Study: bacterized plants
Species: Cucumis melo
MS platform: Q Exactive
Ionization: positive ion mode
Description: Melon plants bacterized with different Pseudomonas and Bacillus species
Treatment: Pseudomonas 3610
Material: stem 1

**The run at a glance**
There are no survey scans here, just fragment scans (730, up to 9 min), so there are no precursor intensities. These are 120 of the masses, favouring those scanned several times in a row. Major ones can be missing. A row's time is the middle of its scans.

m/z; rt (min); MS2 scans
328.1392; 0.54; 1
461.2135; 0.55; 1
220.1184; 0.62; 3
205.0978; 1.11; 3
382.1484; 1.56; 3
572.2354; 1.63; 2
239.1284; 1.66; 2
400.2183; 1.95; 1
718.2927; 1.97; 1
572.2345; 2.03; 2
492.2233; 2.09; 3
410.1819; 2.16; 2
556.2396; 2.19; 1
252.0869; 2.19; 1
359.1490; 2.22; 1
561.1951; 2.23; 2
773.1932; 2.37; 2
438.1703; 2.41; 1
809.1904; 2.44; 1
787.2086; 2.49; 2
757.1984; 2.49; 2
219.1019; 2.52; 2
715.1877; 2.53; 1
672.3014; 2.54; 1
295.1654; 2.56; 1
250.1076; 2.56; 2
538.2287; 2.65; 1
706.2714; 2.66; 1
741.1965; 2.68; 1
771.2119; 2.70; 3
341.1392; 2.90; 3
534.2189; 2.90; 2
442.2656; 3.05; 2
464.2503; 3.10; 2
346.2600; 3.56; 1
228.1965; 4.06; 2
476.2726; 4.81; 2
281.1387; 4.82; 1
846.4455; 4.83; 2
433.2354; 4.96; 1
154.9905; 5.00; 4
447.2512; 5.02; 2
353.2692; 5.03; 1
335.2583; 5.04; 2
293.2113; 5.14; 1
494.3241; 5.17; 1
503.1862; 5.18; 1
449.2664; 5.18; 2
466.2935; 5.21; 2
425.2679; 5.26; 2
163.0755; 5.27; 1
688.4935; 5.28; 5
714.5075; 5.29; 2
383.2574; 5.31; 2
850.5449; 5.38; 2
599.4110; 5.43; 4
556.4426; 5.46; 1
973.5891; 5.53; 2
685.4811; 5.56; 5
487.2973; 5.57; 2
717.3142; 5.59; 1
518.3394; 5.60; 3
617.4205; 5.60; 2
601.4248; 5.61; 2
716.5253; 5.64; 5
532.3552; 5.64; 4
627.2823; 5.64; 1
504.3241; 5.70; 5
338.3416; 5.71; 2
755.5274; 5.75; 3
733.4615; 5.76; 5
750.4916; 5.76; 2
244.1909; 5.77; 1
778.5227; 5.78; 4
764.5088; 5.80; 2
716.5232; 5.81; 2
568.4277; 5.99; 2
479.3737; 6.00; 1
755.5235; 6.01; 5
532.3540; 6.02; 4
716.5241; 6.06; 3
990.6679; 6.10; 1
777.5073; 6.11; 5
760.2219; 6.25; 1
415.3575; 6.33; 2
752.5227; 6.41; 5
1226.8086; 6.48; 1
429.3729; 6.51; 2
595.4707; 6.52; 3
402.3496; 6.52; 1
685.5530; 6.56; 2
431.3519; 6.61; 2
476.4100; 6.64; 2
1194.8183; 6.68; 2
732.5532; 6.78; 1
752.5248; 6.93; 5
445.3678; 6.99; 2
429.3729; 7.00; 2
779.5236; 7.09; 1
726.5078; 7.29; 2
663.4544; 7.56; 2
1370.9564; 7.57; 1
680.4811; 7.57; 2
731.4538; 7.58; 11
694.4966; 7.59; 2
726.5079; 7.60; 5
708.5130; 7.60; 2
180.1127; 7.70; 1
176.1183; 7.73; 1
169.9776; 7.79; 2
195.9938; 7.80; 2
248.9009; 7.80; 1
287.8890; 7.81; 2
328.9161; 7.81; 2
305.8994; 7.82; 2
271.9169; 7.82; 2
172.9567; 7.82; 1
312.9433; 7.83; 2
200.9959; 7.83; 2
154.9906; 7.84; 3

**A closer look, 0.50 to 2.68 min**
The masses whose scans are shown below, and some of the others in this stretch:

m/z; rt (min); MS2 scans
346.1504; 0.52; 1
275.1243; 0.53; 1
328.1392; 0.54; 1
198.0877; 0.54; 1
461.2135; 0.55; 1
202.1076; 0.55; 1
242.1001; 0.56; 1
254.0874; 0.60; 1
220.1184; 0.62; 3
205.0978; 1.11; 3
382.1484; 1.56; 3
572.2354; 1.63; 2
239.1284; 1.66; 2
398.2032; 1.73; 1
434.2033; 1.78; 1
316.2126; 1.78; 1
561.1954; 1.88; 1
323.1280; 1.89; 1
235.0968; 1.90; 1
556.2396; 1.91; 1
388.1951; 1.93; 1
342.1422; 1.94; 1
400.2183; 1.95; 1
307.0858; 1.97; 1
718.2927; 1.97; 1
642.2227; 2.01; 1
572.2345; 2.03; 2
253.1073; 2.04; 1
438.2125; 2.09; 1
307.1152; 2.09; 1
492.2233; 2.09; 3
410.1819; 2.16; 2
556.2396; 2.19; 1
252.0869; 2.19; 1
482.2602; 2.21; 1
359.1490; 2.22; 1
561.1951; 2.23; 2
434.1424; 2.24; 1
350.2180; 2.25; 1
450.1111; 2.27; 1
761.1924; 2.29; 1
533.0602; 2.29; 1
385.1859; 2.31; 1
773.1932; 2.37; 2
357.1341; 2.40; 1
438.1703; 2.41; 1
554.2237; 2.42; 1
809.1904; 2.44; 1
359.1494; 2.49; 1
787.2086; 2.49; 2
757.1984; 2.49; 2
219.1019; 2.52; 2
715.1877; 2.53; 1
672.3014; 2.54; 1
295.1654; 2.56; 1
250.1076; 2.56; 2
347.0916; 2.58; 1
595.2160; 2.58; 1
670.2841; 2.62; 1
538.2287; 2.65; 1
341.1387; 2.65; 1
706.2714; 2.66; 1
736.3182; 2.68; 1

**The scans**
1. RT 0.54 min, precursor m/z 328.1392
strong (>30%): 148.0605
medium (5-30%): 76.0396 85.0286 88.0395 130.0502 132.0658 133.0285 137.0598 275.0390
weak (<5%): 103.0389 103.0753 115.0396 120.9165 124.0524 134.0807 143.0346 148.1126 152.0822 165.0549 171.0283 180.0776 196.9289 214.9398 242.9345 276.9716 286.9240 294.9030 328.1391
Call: Best ion formula, uncertain: C15H22NO7+. This scan alone may not settle the call.
Peaks:
  328.1391: precursor
  148.0605: C5H10NO4+
  137.0598: C8H9O2+
  133.0285: C8H5O2+
  132.0658: C5H10NO3+
  130.0502: C5H8NO3+
  103.0389: C4H7O3+
  88.0395: C3H6NO2+
  85.0286: C4H5O2+
  76.0396: C2H6NO2+

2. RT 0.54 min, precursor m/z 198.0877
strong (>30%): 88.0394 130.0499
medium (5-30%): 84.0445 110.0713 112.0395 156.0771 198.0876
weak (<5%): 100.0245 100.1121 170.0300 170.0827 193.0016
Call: Likely formula C8H11N3O3 ([M+H]+, ion C8H12N3O3+).
Ranked candidates for C8H11N3O3 [M+H]+:
  11% 2-acetamido-3-pyrazol-1-ylpropanoic acid, CC(=O)NC(Cn1cccn1)C(=O)O (in silico)
  89% something else
Peaks:
  198.0876: precursor
  156.0771: C6H10N3O2+ (loss of C2H2O)
  130.0499: C5H8NO3+ (loss of C3H4N2)
  112.0395: C5H6NO2+ (loss of C3H6N2O)
  110.0713: C5H8N3+ (loss of C3H4O3)
  88.0394: C3H6NO2+
  84.0445: C4H6NO+

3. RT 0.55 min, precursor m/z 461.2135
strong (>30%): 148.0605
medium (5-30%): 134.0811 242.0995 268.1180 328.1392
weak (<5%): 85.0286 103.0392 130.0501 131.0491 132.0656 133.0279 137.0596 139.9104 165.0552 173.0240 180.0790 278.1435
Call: Tentatively pantothenic acid, CC(C)(CO)C(O)C(=O)NCCC(=O)O (C9H17NO5, [2M+Na]+). Another ion of the same compound would help confirm this.
Peaks:
  328.1392: C15H22NO7+
  242.0995: C9H17NNaO5+
  148.0605: C5H10NO4+
  134.0811: C5H12NO3+
  132.0656: C5H10NO3+

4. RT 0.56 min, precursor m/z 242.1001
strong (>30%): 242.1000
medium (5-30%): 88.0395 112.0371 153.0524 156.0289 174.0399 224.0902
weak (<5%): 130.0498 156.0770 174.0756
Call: The ion is C9H17NNaO5+.
Peaks:
  242.1000: precursor
  224.0902: C9H15NNaO4+ (loss of H2O)
  174.0756: C7H12NO4+ (loss of C2H5NaO)
  153.0524: C6H10NaO3+ (loss of C3H7NO2)
  130.0498: C5H8NO3+
  112.0371: C3H7NNaO2+
  88.0395: C3H6NO2+

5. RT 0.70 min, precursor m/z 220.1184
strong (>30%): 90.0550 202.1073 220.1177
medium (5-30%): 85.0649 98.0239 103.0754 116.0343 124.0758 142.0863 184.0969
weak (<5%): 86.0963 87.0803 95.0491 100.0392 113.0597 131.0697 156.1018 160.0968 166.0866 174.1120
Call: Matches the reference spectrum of pantothenic acid. Formula C9H17NO5, ion [M+H]+, structure CC(C)(CO)C(O)C(=O)NCCC(=O)O.
Peaks:
  220.1177: precursor
  202.1073: C9H16NO4+ (loss of H2O)
  184.0969: C9H14NO3+ (loss of 2 H2O)
  174.1120: C8H16NO3+ (loss of CH2O2)
  166.0866: C9H12NO2+ (loss of 3 H2O)
  160.0968: C7H14NO3+ (piece *CNC(=O)C(O)C(C)(C)CO)
  156.1018: C8H14NO2+ (loss of CH2O2 + H2O)
  142.0863: C7H12NO2+ (loss of C2H6O3)
  131.0697: C6H11O3+ (piece *C(=O)C(O)C(C)(C)CO)
  124.0758: C7H10NO+
  116.0343: C4H6NO3+ (piece *C(=O)NCCC(=O)O)
  113.0597: C6H9O2+
  103.0754: C5H11O2+ (piece *C(O)C(C)(C)CO)
  100.0392: C4H6NO2+
  98.0239: C4H4NO2+
  95.0491: C6H7O+
  90.0550: C3H8NO2+
  87.0803: C5H11O+
  86.0963: C5H12N+
  85.0649: C5H9O+

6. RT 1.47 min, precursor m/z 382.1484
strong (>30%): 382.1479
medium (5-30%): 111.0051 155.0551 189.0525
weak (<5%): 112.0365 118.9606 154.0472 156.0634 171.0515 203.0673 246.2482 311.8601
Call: Candidate ion formulas, none certain: C16H25NNaO8+, score 0.12.

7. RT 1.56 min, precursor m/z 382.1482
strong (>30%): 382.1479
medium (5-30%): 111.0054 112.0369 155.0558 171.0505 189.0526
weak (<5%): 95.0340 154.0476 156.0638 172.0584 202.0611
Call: Candidate ion formulas, none certain: C16H25NNaO8+, score 0.47.

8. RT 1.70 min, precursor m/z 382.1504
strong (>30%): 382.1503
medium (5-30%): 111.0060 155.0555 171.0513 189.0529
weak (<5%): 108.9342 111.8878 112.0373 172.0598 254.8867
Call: Best ion formula, uncertain: C18H24NO8+. Another ion of the same compound would help confirm this.

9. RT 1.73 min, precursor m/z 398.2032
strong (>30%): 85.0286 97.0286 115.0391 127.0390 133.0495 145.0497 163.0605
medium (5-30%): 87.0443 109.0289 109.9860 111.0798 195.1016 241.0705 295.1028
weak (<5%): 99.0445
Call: [M+NH4]+ of C16H28O10; a weak lead is C=C(C)CCOC1OC(COC2OCC(O)C(O)C2O)C(O)C(O)C1O or something close to it. Likely class: Fatty Acyls.
Ranked candidates for C16H28O10 [M+NH4]+:
  8% C=C(C)CCOC1OC(COC2OCC(O)C(O)C2O)C(O)C(O)C1O
  5% C=C(C)CCOC1OC(COC2OC(CO)C(O)C2O)C(O)C(O)C1O
  5% CCC=CCOC1OC(COC2OCC(O)C(O)C2O)C(O)C(O)C1O
  82% something else
Peaks:
  295.1028: C11H19O9+
  195.1016: C11H15O3+
  163.0605: C6H11O5+
  145.0497: C6H9O4+
  133.0495: C5H9O4+
  127.0390: C6H7O3+
  115.0391: C5H7O3+
  111.0798: C7H11O+
  109.0289: C6H5O2+
  99.0445: C5H7O2+
  97.0286: C5H5O2+
  87.0443: C4H7O2+
  85.0286: C4H5O2+

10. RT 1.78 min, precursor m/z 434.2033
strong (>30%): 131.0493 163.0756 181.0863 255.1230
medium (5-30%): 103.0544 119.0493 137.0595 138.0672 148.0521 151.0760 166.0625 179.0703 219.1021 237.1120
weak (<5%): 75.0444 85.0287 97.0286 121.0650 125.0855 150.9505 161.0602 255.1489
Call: [M+NH4]+ of C19H28O10; a weak lead is COc1cc(C=CCO)ccc1OC(CO)COC1OC(CO)C(O)C(O)C1O or something close to it.
Ranked candidates for C19H28O10 [M+NH4]+:
  28% COc1cc(C=CCO)ccc1OC(CO)COC1OC(CO)C(O)C(O)C1O
  13% COc1cc(C=CCOC(CO)COC2OC(CO)C(O)C(O)C2O)ccc1O
  59% something else
Peaks:
  255.1230: C13H19O5+
  237.1120: C13H17O4+
  219.1021: C13H15O3+
  181.0863: C10H13O3+
  179.0703: C10H11O3+
  166.0625: C9H10O3+•
  163.0756: C10H11O2+
  151.0760: C9H11O2+
  148.0521: C9H8O2+•
  137.0595: C8H9O2+
  131.0493: C9H7O+
  119.0493: C8H7O+
  103.0544: C8H7+

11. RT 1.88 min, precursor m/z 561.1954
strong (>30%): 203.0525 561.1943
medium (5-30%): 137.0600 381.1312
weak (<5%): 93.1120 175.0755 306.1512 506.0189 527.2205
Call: [M+Na]+ of C26H34O12; probably Tanegoside (Not validated), COc1cc(C2OCC(C(OC3OC(CO)C(O)C(O)C3O)c3ccc(O)c(OC)c3)C2CO)ccc1O or a near isomer. Likely class: Lignan glycosides.
Ranked candidates for C26H34O12 [M+Na]+:
  18% Tanegoside (Not validated), COc1cc(C2OCC(C(OC3OC(CO)C(O)C(O)C3O)c3ccc(O)c(OC)c3)C2CO)ccc1O
  82% something else
Peaks:
  561.1943: precursor
  381.1312: C20H22NaO6+
  203.0525: C6H12NaO6+
  137.0600: C8H9O2+

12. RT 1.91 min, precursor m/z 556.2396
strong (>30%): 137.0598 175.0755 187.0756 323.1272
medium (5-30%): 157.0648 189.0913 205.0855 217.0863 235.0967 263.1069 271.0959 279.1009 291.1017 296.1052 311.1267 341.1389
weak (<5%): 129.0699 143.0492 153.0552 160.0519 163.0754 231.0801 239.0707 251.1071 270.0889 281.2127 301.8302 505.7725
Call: Appears at about the same time as scan 11, and the two masses fit one molecule, C26H34O12, as [M+Na]+ there and [M+NH4]+ here. From this scan alone: C26H34O12, [M+NH4]+, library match (level 2). SMILES c1(C2OCC(C(O)c3ccc(O)c(OC)c3)C2CO)ccc(OC2OC(CO)C(O)C(O)C2O)c(OC)c1 The isomer olivil 4-O-glucopyranoside (COc1cc(CC2(O)COC(c3ccc(OC4OC(CO)C(O)C(O)C4O)c(OC)c3)C2CO)ccc1O) fits about as well.
Peaks:
  291.1017: C19H15O3+
  279.1009: C18H15O3+
  271.0959: C16H15O4+
  217.0863: C13H13O3+
  205.0855: C12H13O3+
  189.0913: C12H13O2+
  187.0756: C12H11O2+
  175.0755: C11H11O2+
  163.0754: C10H11O2+
  157.0648: C11H9O+
  153.0552: C8H9O3+
  137.0598: C8H9O2+

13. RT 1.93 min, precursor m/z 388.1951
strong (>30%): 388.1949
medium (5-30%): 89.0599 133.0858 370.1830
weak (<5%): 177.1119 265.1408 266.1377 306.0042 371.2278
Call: Likely formula C16H31NO8 ([M+Na]+, ion C16H31NNaO8+). Another ion of the same compound would help confirm this.
Peaks:
  388.1949: precursor
  370.1830: C16H29NNaO7+ (loss of H2O)
  265.1408: C13H22NaO4+
  177.1119: C8H17O4+
  133.0858: C6H13O3+
  89.0599: C4H9O2+

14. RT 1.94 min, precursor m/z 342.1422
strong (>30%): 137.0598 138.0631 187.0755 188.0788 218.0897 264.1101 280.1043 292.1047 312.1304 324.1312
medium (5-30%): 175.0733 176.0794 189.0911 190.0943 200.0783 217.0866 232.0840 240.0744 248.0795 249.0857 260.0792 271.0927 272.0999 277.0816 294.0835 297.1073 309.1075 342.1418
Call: Best ion formula, uncertain: C20H21O5+. The selected precursor is its M+1 isotope peak.

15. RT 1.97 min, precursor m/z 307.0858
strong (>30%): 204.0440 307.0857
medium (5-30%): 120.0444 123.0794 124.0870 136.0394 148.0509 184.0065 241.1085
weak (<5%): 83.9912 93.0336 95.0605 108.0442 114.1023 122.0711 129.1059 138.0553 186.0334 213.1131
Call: [M+H]+ of C13H14N4O3S, probably Cc1cc(C)nc(NS(=O)(=O)c2ccc(NC=O)cc2)n1. Likely class: Benzene and substituted derivatives.
Ranked candidates for C13H14N4O3S [M+H]+:
  73% Cc1cc(C)nc(NS(=O)(=O)c2ccc(NC=O)cc2)n1
  27% something else
Peaks:
  307.0857: precursor
  241.1085: C13H13N4O+ (loss of H2O2S)
  204.0440: C6H10N3O3S+
  184.0065: C7H6NO3S+ (piece *S(=O)(=O)c1ccc(NC=O)cc1)
  148.0509: C7H6N3O+
  136.0394: C7H6NO2+
  124.0870: C6H10N3+ (piece *Nc1nc(C)cc(C)n1)
  123.0794: C6H9N3+•
  122.0711: C6H8N3+ (piece *Nc1nc(C)cc(C)n1)
  120.0444: C7H6NO+ (piece *c1ccc(NC=O)cc1)
  108.0442: C6H6NO+
  93.0336: C6H5O+

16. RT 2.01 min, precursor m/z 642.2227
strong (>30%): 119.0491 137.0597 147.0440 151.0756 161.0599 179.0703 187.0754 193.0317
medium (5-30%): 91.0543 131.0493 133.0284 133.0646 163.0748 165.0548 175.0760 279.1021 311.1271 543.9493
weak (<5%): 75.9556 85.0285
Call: The ion is C29H40NO13S+.
Peaks:
  311.1271: C19H19O4+
  279.1021: C18H15O3+
  193.0317: C10H9O2S+
  187.0754: C12H11O2+
  179.0703: C10H11O3+
  175.0760: C11H11O2+
  165.0548: C9H9O3+
  163.0748: C10H11O2+
  161.0599: C10H9O2+
  151.0756: C9H11O2+
  147.0440: C9H7O2+
  137.0597: C8H9O2+
  133.0646: C9H9O+
  133.0284: C8H5O2+
  131.0493: C9H7O+
  119.0491: C8H7O+
  91.0543: C7H7+
  85.0285: C4H5O2+

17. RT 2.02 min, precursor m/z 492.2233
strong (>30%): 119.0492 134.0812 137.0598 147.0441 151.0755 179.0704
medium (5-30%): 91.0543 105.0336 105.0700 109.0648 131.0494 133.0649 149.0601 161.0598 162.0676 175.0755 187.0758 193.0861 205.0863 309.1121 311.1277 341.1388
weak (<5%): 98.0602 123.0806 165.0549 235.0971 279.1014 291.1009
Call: Candidate ion formulas, none certain: C25H34NO9+, score 0.81. The first would be C25H30O9 as [M+NH4]+. Under C25H34NO9+: fragments: 341.1388 C20H21O5+, 311.1277 C19H19O4+, 235.0971 C13H15O4+, 205.0863 C12H13O3+, 193.0861 C11H13O3+, 187.0758 C12H11O2+, 179.0704 C10H11O3+, 175.0755 C11H11O2+, 165.0549 C9H9O3+, 161.0598 C10H9O2+, 151.0755 C9H11O2+, 149.0601 C9H9O2+, 147.0441 C9H7O2+, 137.0598 C8H9O2+, 133.0649 C9H9O+, 131.0494 C9H7O+, 119.0492 C8H7O+, 109.0648 C7H9O+, 105.0700 C8H9+, 105.0336 C7H5O+, 91.0543 C7H7+.

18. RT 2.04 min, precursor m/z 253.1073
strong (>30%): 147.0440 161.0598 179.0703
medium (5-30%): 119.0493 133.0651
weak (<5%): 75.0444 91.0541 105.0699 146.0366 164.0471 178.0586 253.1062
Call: The ion is C13H17O5+.
Ranked candidates for C13H16O5 [M+H]+:
  28% COc1cc(C=CC=O)ccc1OC(CO)CO
  72% something else
Peaks:
  253.1062: precursor
  179.0703: C10H11O3+ (loss of C3H6O2)
  161.0598: C10H9O2+ (loss of C3H8O3)
  147.0440: C9H7O2+
  133.0651: C9H9O+
  119.0493: C8H7O+

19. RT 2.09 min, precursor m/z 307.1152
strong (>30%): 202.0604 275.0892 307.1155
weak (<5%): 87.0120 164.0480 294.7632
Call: The ion is C14H20NaO6+.
Ranked candidates for C14H20O6 [M+Na]+:
  6% COC(=O)C1=C(O)CC2CC(=O)C(C)C1C2(OC)OC
  4% COC(=O)C1=C(O)CC2C(C)C(=O)CC1C2(OC)OC
  90% something else
Peaks:
  307.1155: precursor
  275.0892: C13H16NaO5+ (loss of CH4O)
  202.0604: C10H11NaO3+•

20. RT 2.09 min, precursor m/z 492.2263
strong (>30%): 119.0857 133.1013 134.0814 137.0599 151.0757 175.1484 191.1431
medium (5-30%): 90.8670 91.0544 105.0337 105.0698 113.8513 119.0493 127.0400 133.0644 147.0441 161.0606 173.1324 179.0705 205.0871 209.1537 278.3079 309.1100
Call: Small ions: 173.1324 C13H17+, 134.0814 C5H12NO3+, 133.1013 C10H13+, 119.0857 C9H11+, 105.0698 C8H9+, 91.0544 C7H7+.

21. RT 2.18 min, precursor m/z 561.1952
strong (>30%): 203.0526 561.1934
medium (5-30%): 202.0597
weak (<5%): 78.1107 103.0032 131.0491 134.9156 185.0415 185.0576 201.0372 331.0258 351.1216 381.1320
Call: [M+Na]+ of C26H34O12; a weak lead is COc1cc(C(OC2OC(CO)C(O)C(O)C2O)C(CO)Oc2ccc(C=CCO)cc2OC)ccc1O or something close to it.
Ranked candidates for C26H34O12 [M+Na]+:
  17% COc1cc(C(OC2OC(CO)C(O)C(O)C2O)C(CO)Oc2ccc(C=CCO)cc2OC)ccc1O
  4% COc1ccc(C(OC2OC(CO)C(O)C(O)C2O)C(CO)Oc2ccc(C=CCO)cc2OC)cc1O
  79% something else
Peaks:
  561.1934: precursor
  381.1320: C20H22NaO6+
  351.1216: C19H20NaO5+
  331.0258: C10H12NaO11+
  203.0526: C6H12NaO6+
  202.0597: C10H11NaO3+•
  201.0372: C6H10NaO6+
  185.0576: C10H10NaO2+
  185.0415: C6H10NaO5+
  131.0491: C9H7O+

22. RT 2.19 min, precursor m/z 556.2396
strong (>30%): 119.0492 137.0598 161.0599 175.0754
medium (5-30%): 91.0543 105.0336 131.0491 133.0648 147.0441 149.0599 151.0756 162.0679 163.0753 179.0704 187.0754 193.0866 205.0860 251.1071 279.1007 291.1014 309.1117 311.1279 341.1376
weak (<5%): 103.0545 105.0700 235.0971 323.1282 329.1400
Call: Elutes with scan 21, and the two masses fit one molecule, C26H34O12, as [M+Na]+ there and [M+NH4]+ here. [M+NH4]+ of C26H34O12; a weak lead is COc1cc(C(OC2OC(CO)C(O)C(O)C2O)C(CO)Oc2ccc(C=CCO)cc2OC)ccc1O or something close to it.
Peaks:
  329.1400: C19H21O5+
  291.1014: C19H15O3+
  279.1007: C18H15O3+
  251.1071: C17H15O2+
  235.0971: C13H15O4+
  205.0860: C12H13O3+
  193.0866: C11H13O3+
  187.0754: C12H11O2+
  179.0704: C10H11O3+
  175.0754: C11H11O2+
  163.0753: C10H11O2+
  162.0679: C10H10O2+•
  161.0599: C10H9O2+
  151.0756: C9H11O2+
  149.0599: C9H9O2+
  147.0441: C9H7O2+
  137.0598: C8H9O2+
  133.0648: C9H9O+
  131.0491: C9H7O+
  119.0492: C8H7O+
  105.0700: C8H9+
  105.0336: C7H5O+
  91.0543: C7H7+

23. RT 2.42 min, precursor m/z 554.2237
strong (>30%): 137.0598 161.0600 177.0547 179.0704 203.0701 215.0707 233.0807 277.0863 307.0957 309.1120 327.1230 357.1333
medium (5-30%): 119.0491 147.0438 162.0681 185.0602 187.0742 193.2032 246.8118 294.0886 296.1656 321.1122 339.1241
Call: Likely formula C26H32O12 ([M+NH4]+, ion C26H36NO12+).
Peaks:
  357.1333: C20H21O6+
  327.1230: C19H19O5+
  296.1656: C19H22NO2+
  294.0886: C18H14O4+•
  277.0863: C18H13O3+
  233.0807: C13H13O4+
  215.0707: C13H11O3+
  203.0701: C12H11O3+
  185.0602: C12H9O2+
  179.0704: C10H11O3+
  177.0547: C10H9O3+
  162.0681: C10H10O2+•
  161.0600: C10H9O2+
  147.0438: C9H7O2+
  137.0598: C8H9O2+
  119.0491: C8H7O+

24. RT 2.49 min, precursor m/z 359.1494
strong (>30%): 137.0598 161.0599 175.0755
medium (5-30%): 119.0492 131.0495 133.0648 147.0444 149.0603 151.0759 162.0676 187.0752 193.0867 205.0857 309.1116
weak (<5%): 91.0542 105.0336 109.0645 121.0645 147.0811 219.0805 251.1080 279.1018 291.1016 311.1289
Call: Tentatively COc1cc(C(O)C(CO)Oc2ccc(C=CCO)cc2OC)ccc1O (C20H24O7, [M+H-H2O]+).
Ranked candidates for C20H24O7 [M+H-H2O]+:
  59% COc1cc(C(O)C(CO)Oc2ccc(C=CCO)cc2OC)ccc1O
  41% something else
Peaks:
  311.1289: C19H19O4+ (loss of CH4O2)
  309.1116: C19H17O4+
  291.1016: C19H15O3+
  279.1018: C18H15O3+
  205.0857: C12H13O3+
  193.0867: C11H13O3+
  187.0752: C12H11O2+
  175.0755: C11H11O2+
  162.0676: C10H10O2+•
  161.0599: C10H9O2+
  151.0759: C9H11O2+
  149.0603: C9H9O2+
  147.0444: C9H7O2+
  137.0598: C8H9O2+
  133.0648: C9H9O+
  131.0495: C9H7O+
  119.0492: C8H7O+
  91.0542: C7H7+

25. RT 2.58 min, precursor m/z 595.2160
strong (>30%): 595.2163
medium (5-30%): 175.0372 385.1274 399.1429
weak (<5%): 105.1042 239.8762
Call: Likely formula C30H36O11 ([M+Na]+, ion C30H36NaO11+).
Ranked candidates for C30H36O11 [M+Na]+:
  13% COc1cc(C(O)C(CO)Oc2ccc(C(O)C(CO)Oc3ccc(C=CCO)cc3OC)cc2OC)ccc1O (in silico)
  6% COc1cc(C(O)C(CO)Oc2c(OC)cc(C3Oc4c(O)cc(CCCO)cc4C3CO)cc2OC)ccc1O (in silico)
  3% COc1cc(C(O)C(CO)Oc2ccc(C3OC(c4ccc(O)c(OC)c4)C(CO)C3CO)cc2OC)ccc1O
  3% COc1ccc(C(O)C(CO)Oc2c(OC)cc(C3Oc4c(O)cc(CCCO)cc4C3CO)cc2OC)cc1O
  75% something else
Peaks:
  595.2163: precursor
  175.0372: C8H8NaO3+

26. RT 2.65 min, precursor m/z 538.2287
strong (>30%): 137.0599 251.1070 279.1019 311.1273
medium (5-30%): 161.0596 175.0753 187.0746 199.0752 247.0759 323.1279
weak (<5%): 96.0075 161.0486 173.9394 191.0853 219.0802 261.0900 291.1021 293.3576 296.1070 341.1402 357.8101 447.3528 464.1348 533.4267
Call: Formula C26H32O11, ion [M+NH4]+. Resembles Dehydrodiconiferyl alcohol 4-O-beta-D-glucopyranoside (COc1cc(C2Oc3c(OC)cc(C=CCO)cc3C2CO)ccc1OC1OC(CO)C(O)C(O)C1O) but not peak for peak; possibly an isomer.
Peaks:
  341.1402: C20H21O5+
  311.1273: C19H19O4+
  291.1021: C19H15O3+
  279.1019: C18H15O3+
  261.0900: C18H13O2+
  251.1070: C17H15O2+
  247.0759: C17H11O2+
  219.0802: C16H11O+
  199.0752: C13H11O2+
  191.0853: C15H11+
  187.0746: C12H11O2+
  175.0753: C11H11O2+
  161.0596: C10H9O2+
  137.0599: C8H9O2+

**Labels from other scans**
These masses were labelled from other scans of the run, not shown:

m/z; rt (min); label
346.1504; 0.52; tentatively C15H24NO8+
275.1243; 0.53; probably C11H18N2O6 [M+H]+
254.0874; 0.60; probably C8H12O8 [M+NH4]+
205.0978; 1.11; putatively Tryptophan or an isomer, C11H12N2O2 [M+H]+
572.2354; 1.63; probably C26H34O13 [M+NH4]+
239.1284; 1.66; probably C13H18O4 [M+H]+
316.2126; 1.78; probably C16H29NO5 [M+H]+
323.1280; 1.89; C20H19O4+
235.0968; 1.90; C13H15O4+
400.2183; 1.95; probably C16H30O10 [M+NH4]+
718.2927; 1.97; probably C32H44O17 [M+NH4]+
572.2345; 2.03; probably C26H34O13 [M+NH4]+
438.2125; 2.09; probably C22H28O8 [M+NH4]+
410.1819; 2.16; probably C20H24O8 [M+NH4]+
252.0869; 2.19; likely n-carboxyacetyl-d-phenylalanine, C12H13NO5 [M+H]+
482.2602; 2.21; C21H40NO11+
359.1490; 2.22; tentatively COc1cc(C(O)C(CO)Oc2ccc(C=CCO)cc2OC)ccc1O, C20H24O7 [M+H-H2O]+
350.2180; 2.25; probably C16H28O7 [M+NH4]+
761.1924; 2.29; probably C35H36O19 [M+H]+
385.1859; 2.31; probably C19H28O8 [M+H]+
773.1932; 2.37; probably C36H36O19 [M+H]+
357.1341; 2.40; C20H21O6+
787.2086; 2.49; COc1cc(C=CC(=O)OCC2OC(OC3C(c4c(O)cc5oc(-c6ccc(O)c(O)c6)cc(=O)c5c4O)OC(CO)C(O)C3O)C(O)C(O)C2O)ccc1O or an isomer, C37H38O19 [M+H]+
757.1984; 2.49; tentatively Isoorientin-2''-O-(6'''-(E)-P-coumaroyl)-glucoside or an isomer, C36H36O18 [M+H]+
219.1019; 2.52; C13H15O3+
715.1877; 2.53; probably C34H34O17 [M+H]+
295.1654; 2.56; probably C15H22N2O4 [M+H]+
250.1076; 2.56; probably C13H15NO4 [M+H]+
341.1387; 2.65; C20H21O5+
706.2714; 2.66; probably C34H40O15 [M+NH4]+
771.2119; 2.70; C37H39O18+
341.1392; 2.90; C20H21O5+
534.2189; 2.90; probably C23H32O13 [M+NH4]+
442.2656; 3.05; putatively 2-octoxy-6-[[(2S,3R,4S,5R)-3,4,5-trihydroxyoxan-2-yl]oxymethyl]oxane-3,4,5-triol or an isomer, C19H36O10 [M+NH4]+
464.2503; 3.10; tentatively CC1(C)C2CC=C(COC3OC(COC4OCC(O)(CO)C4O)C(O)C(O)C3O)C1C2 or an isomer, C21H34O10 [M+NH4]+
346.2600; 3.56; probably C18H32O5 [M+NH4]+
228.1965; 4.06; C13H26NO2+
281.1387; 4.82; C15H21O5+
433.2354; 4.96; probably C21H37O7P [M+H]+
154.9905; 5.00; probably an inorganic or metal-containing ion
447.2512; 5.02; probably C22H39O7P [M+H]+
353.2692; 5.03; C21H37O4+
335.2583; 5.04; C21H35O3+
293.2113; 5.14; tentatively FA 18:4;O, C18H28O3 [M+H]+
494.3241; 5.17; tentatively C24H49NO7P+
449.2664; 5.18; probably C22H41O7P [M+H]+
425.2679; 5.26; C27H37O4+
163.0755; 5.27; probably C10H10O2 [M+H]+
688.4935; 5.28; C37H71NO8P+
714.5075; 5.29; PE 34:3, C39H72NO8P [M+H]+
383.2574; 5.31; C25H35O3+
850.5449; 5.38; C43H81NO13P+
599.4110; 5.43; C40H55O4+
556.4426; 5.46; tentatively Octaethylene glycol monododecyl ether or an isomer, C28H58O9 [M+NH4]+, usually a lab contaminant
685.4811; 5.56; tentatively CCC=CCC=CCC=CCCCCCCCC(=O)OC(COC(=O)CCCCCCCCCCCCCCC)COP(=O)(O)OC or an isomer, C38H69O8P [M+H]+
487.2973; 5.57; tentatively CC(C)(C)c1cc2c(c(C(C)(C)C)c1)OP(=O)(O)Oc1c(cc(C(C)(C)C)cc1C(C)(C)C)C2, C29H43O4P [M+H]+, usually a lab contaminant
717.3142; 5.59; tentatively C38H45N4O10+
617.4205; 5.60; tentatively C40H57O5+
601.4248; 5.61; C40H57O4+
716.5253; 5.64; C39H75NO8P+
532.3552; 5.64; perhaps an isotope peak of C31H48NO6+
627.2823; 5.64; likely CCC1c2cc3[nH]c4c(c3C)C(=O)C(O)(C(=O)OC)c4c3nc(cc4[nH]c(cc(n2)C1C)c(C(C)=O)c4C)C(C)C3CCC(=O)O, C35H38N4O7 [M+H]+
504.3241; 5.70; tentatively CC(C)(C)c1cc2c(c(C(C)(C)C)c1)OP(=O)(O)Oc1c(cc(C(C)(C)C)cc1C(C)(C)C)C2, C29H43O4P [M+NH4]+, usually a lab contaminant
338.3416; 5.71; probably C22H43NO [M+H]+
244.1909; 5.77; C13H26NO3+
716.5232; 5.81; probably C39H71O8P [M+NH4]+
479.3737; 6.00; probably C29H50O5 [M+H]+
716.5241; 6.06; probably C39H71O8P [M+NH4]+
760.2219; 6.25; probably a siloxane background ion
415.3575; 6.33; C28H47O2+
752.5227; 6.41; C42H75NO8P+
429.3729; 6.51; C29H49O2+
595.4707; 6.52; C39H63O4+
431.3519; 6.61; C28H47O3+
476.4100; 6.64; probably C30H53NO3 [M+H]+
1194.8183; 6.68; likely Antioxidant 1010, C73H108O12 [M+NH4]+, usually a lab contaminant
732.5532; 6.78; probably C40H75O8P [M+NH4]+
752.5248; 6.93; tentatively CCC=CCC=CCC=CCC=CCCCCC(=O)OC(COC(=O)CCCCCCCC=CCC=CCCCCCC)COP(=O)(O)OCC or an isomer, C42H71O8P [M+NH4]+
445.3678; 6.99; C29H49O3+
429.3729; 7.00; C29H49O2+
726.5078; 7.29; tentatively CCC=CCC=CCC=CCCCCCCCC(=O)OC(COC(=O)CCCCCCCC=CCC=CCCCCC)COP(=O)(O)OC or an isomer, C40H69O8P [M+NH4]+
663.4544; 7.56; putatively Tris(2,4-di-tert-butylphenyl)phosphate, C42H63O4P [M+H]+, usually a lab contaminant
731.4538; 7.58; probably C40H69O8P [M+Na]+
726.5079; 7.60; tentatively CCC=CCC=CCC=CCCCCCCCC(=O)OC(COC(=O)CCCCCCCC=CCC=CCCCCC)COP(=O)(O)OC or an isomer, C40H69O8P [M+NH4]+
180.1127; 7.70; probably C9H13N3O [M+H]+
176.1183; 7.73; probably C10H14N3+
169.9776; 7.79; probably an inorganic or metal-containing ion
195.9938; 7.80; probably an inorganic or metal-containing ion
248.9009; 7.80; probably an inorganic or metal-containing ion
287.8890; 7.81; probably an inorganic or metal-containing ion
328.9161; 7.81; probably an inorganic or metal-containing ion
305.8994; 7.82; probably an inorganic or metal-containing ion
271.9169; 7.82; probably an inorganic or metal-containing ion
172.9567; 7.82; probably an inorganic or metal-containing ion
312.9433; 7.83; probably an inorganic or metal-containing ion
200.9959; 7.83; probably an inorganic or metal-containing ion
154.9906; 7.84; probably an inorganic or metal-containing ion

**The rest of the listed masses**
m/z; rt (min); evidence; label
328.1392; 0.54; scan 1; tentatively C15H22NO7+
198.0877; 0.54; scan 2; probably C8H11N3O3 [M+H]+
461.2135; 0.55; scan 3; tentatively pantothenic acid, C9H17NO5 [2M+Na]+
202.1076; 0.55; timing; probably [M+H-H2O]+ of the molecule that gives 220.1184 (putatively pantothenic acid)
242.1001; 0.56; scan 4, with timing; probably [M+Na]+ of the molecule that gives 220.1184 (putatively pantothenic acid)
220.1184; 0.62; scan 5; putatively pantothenic acid, C9H17NO5 [M+H]+
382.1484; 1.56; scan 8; tentatively C18H24NO8+
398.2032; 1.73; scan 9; tentatively C=C(C)CCOC1OC(COC2OCC(O)C(O)C2O)C(O)C(O)C1O or an isomer, C16H28O10 [M+NH4]+
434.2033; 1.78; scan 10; tentatively COc1cc(C=CCO)ccc1OC(CO)COC1OC(CO)C(O)C(O)C1O or an isomer, C19H28O10 [M+NH4]+
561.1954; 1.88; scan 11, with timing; likely Tanegoside (Not validated) or an isomer, C26H34O12 [M+Na]+, though it may just be [M+Na]+ of the molecule that gives 556.2396 (C26H34O12)
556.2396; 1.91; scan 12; putatively COc1cc(C(O)C2COC(c3ccc(OC4OC(CO)C(O)C(O)C4O)c(OC)c3)C2CO)ccc1O or an isomer, C26H34O12 [M+NH4]+
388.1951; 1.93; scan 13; probably C16H31NO8 [M+Na]+
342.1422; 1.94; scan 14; perhaps an isotope peak of C20H21O5+
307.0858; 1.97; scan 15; likely Cc1cc(C)nc(NS(=O)(=O)c2ccc(NC=O)cc2)n1, C13H14N4O3S [M+H]+
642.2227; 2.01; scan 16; C29H40NO13S+
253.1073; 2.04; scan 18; C13H17O5+
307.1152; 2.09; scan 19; C14H20NaO6+
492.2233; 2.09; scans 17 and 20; unassigned
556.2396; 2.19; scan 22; tentatively COc1cc(C(OC2OC(CO)C(O)C(O)C2O)C(CO)Oc2ccc(C=CCO)cc2OC)ccc1O or an isomer, C26H34O12 [M+NH4]+
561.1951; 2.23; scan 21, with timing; probably [M+Na]+ of the molecule that gives 556.2396 (C26H34O12)
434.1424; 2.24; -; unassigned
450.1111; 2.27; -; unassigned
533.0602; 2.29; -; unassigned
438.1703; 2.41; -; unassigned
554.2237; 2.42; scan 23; probably C26H32O12 [M+NH4]+
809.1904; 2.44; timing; probably [M+Na]+ of the molecule that gives 787.2086 (C37H38O19)
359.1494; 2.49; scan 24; tentatively COc1cc(C(O)C(CO)Oc2ccc(C=CCO)cc2OC)ccc1O, C20H24O7 [M+H-H2O]+
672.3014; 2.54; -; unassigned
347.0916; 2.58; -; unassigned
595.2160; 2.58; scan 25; probably C30H36O11 [M+Na]+
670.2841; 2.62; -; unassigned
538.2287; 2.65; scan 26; tentatively Dehydrodiconiferyl alcohol 4-O-beta-D-glucopyranoside or an isomer, C26H32O11 [M+NH4]+
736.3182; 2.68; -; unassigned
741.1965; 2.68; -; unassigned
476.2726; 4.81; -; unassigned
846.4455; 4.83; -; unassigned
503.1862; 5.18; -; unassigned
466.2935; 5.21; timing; probably [M+NH4]+ of the molecule that gives 449.2664 (C22H41O7P)
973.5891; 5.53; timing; probably [2M+H]+ of the molecule that gives 487.2973 (C29H43O4P), usually a lab contaminant
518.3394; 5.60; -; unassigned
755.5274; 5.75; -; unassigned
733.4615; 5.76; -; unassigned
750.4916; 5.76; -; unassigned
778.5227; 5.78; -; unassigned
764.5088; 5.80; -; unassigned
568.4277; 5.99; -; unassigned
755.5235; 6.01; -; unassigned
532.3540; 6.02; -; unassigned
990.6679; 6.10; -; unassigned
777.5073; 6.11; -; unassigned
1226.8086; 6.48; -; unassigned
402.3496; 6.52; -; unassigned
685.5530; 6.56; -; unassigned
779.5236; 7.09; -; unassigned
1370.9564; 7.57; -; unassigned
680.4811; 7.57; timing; probably [M+NH4]+ of the molecule that gives 663.4544 (putatively Tris(2,4-di-tert-butylphenyl)phosphate), usually a lab contaminant
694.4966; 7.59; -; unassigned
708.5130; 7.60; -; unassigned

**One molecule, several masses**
- At 0.62 min, 3 masses probably come from one molecule, putatively pantothenic acid (C9H17NO5): 220.1184 [M+H]+, 242.1001 [M+Na]+ and 202.1076 [M+H-H2O]+.
- At 2.19 min, 2 masses probably come from one molecule, tentatively COc1cc(C(OC2OC(CO)C(O)C(O)C2O)C(CO)Oc2ccc(C=CCO)cc2OC)ccc1O or an isomer (C26H34O12): 556.2396 [M+NH4]+ and 561.1951 [M+Na]+.
- At 2.49 min, 2 masses probably come from one molecule, COc1cc(C=CC(=O)OCC2OC(OC3C(c4c(O)cc5oc(-c6ccc(O)c(O)c6)cc(=O)c5c4O)OC(CO)C(O)C3O)C(O)C(O)C2O)ccc1O or an isomer (C37H38O19): 787.2086 [M+H]+ and 809.1904 [M+Na]+.
- At 5.18 min, 2 masses probably come from one molecule, C22H41O7P: 449.2664 [M+H]+ and 466.2935 [M+NH4]+.
- At 5.57 min, 2 masses probably come from one molecule, tentatively CC(C)(C)c1cc2c(c(C(C)(C)C)c1)OP(=O)(O)Oc1c(cc(C(C)(C)C)cc1C(C)(C)C)C2 (C29H43O4P), usually a lab contaminant: 487.2973 [M+H]+ and 973.5891 [2M+H]+.
- At 7.56 min, 2 masses probably come from one molecule, putatively Tris(2,4-di-tert-butylphenyl)phosphate (C42H63O4P), usually a lab contaminant: 663.4544 [M+H]+ and 680.4811 [M+NH4]+.